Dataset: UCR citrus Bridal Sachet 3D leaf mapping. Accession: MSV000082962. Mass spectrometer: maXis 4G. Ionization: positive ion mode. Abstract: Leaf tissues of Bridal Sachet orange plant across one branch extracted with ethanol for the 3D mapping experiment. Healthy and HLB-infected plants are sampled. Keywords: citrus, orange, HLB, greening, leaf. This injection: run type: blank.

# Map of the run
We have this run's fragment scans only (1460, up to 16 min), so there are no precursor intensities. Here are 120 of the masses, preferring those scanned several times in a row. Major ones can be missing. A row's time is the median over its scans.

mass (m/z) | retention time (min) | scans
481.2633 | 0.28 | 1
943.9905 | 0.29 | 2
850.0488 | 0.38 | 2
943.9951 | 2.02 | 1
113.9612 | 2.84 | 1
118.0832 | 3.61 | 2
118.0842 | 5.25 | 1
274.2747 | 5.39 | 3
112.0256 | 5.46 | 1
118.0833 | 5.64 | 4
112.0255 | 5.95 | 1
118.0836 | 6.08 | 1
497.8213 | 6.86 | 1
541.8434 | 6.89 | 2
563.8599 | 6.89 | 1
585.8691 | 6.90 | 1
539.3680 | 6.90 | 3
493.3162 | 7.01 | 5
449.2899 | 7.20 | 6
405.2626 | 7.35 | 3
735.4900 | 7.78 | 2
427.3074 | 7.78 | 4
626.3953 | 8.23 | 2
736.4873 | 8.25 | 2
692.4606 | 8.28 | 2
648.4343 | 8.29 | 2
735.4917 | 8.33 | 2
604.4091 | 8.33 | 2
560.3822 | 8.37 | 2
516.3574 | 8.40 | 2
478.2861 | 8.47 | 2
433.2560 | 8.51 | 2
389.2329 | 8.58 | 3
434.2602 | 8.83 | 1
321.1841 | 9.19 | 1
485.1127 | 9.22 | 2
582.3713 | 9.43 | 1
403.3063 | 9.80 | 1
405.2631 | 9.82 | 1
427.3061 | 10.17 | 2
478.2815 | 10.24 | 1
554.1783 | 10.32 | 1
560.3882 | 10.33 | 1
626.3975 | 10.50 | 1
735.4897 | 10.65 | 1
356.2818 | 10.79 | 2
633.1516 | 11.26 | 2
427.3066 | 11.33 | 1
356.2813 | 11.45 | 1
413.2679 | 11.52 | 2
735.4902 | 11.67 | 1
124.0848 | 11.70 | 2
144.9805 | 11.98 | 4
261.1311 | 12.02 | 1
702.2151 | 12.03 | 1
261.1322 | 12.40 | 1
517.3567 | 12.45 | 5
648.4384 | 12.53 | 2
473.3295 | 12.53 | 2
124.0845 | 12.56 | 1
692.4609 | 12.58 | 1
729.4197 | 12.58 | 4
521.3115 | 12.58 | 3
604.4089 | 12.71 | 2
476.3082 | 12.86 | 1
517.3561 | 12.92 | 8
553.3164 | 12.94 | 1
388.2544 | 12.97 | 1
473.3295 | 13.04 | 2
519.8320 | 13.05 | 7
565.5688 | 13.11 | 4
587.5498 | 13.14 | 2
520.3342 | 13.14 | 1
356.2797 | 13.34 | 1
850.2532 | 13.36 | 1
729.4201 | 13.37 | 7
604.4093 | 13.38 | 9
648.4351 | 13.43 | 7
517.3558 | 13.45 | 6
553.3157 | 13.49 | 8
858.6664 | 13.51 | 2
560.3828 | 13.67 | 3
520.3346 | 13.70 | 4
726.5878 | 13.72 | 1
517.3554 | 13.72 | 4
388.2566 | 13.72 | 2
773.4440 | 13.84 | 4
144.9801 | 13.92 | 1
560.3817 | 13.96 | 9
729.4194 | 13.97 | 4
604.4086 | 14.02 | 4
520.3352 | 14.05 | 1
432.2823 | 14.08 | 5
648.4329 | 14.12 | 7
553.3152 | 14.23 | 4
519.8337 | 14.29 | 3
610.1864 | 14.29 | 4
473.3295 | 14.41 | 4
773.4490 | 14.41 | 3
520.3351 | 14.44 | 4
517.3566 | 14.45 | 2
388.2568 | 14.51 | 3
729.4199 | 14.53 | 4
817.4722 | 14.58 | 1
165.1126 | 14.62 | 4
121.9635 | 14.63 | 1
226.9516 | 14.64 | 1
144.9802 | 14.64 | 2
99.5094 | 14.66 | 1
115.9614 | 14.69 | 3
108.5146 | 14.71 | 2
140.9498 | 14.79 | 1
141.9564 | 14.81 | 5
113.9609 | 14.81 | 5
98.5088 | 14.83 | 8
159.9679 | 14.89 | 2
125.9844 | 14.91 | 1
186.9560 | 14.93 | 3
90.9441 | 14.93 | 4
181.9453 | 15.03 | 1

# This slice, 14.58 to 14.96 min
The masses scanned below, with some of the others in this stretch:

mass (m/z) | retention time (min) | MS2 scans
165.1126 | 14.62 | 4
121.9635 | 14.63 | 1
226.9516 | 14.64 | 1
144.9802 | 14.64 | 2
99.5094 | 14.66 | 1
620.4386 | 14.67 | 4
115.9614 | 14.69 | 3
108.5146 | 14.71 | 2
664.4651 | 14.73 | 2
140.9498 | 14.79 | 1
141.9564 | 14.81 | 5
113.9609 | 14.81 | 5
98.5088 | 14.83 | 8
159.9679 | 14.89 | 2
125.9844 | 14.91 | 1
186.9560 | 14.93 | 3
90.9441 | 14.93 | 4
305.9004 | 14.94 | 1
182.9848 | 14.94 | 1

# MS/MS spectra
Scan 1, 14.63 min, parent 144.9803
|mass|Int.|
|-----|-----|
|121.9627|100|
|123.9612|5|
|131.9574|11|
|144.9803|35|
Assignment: Likely inorganic or metal-containing ion. A better scan would help confirm this. (p = 0.77)

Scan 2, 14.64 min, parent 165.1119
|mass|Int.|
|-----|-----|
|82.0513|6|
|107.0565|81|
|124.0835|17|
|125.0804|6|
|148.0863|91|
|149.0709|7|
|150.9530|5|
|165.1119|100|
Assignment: Ion formula C8H13N4+; adduct and structure open. A better scan would help confirm this.

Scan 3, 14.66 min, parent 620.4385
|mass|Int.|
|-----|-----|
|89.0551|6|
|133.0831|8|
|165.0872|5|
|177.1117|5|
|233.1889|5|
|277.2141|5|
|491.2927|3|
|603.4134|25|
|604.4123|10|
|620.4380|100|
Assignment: Tentatively Igepal CA, CC(C)(C)CC(C)(C)c1ccc(OCCOCCOCCOCCOCCOCCOCCOCCOCCO)cc1 (C32H58O10, [M+NH4]+). (p = 0.58). Class: Benzene and substituted derivatives.
Possible structures for C32H58O10 [M+NH4]+ (probability):
  58% Igepal CA, CC(C)(C)CC(C)(C)c1ccc(OCCOCCOCCOCCOCCOCCOCCOCCOCCO)cc1
  13% CCCCCCCCc1ccc(OCCOCCOCCOCCOCCOCCOCCOCCOCCO)cc1
  29% other
Fragment ions:
  603.4134 = C32H59O10+ (NH3 lost)
  620.4380 = precursor

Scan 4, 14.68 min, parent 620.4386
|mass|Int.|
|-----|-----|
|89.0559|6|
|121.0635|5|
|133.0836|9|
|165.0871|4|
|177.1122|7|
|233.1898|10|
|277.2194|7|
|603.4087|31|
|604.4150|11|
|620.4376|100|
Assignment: Tentatively Igepal CA, CC(C)(C)CC(C)(C)c1ccc(OCCOCCOCCOCCOCCOCCOCCOCCOCCO)cc1 (C32H58O10, [M+NH4]+). (p = 0.57).
Possible structures for C32H58O10 [M+NH4]+ (probability):
  57% Igepal CA, CC(C)(C)CC(C)(C)c1ccc(OCCOCCOCCOCCOCCOCCOCCOCCOCCO)cc1
  13% CCCCCCCCc1ccc(OCCOCCOCCOCCOCCOCCOCCOCCOCCO)cc1
  30% other
Fragment ions:
  603.4087 = C32H59O10+ (NH3 lost)
  620.4376 = precursor

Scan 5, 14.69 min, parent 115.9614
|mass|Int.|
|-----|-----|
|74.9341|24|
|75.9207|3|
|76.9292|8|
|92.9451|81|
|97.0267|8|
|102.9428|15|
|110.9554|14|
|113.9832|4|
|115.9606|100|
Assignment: Likely inorganic or metal-containing ion. (p = 0.80)

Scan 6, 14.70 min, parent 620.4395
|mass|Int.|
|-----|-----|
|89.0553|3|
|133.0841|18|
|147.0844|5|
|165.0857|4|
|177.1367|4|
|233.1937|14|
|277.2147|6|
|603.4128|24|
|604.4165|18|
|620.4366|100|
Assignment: Tentatively Igepal CA, CC(C)(C)CC(C)(C)c1ccc(OCCOCCOCCOCCOCCOCCOCCOCCOCCO)cc1 (C32H58O10, [M+NH4]+). (p = 0.54).
Possible structures for C32H58O10 [M+NH4]+ (probability):
  54% Igepal CA, CC(C)(C)CC(C)(C)c1ccc(OCCOCCOCCOCCOCCOCCOCCOCCOCCO)cc1
  13% CCCCCCCCc1ccc(OCCOCCOCCOCCOCCOCCOCCOCCOCCO)cc1
  33% other
Fragment ions:
  603.4128 = C32H59O10+ (NH3 lost)
  620.4366 = precursor

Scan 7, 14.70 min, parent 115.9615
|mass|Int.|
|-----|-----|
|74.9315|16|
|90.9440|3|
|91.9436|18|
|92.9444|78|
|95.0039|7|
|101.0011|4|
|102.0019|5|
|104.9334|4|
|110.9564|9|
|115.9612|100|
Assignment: Likely inorganic or metal-containing ion. (p = 0.80)

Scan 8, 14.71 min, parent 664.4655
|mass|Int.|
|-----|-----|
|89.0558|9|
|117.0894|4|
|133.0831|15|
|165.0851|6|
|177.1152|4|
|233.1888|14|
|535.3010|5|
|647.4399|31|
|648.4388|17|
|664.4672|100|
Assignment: Likely formula C34H62O11 ([M+NH4]+, ion C34H66NO11+). A better scan would help confirm this. (p = 0.76).
Possible structures for C34H62O11 [M+NH4]+ (probability):
  28% CCCCCCCCc1ccc(OCCOCCOCCOCCOCCOCCOCCOCCOCCOCCO)cc1
  4% Oxtoxynol-10, CC(C)(C)CC(C)(C)c1ccc(OCCOCCOCCOCCOCCOCCOCCOCCOCCOCCO)cc1
  4% CC(C)CCCCCc1ccc(OCCOCCOCCOCCOCCOCCOCCOCCOCCOCCO)cc1
  64% other
Fragment ions:
  117.0894 = C6H13O2+
  647.4399 = C34H63O11+ (NH3 lost)
  664.4672 = precursor

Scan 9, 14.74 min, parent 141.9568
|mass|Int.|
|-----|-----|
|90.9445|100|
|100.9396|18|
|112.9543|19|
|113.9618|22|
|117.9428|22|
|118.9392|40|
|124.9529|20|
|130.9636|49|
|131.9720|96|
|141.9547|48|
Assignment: Likely inorganic or metal-containing ion. (p = 0.80)

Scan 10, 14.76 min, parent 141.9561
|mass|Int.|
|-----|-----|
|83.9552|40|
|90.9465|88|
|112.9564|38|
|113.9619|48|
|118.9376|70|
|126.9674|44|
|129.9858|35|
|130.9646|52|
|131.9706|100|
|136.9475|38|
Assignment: Likely inorganic or metal-containing ion. (p = 0.80)

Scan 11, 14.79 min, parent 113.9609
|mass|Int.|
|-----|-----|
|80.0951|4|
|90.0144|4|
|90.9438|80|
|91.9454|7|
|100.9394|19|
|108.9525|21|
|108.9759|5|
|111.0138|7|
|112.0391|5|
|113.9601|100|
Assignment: Likely inorganic or metal-containing ion. (p = 0.80)

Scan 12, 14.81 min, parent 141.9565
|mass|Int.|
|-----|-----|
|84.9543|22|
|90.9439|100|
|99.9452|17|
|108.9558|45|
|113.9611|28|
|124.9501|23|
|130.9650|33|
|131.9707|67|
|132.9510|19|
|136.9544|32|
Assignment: Likely inorganic or metal-containing ion. A better scan would help confirm this. (p = 0.78)

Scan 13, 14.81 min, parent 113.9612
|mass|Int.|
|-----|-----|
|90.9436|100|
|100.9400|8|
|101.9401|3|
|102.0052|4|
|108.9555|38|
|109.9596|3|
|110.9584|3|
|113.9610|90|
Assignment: Likely inorganic or metal-containing ion. (p = 0.80)

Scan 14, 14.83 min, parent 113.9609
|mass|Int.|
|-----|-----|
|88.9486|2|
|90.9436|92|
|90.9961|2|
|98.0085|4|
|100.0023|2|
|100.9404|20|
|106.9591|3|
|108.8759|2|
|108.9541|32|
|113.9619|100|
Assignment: Likely inorganic or metal-containing ion. (p = 0.80)

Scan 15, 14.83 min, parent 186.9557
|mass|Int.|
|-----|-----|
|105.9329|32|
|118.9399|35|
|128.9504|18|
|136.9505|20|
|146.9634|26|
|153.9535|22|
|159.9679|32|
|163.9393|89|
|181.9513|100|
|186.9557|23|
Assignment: Likely inorganic or metal-containing ion. (p = 0.80)

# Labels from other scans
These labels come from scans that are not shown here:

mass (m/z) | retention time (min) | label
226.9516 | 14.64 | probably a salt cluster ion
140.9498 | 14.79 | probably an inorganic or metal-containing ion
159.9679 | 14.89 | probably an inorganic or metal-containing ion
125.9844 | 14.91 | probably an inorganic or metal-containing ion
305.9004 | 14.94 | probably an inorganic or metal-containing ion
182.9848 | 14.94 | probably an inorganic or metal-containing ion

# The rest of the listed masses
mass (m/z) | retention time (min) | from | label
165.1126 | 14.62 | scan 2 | probably C8H13N4+
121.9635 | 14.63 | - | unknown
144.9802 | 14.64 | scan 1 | probably an inorganic or metal-containing ion
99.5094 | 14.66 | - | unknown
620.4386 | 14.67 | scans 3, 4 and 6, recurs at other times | tentatively Igepal CA, C32H58O10 [M+NH4]+, usually a lab contaminant (perhaps background, or a peak's tail)
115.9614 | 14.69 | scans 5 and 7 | probably an inorganic or metal-containing ion
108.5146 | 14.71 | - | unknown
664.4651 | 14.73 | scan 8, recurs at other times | probably C34H62O11 [M+NH4]+ (perhaps background, or a peak's tail)
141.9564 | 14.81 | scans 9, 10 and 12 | probably an inorganic or metal-containing ion
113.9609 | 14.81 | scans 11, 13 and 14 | probably an inorganic or metal-containing ion
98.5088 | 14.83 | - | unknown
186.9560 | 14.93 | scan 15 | probably an inorganic or metal-containing ion
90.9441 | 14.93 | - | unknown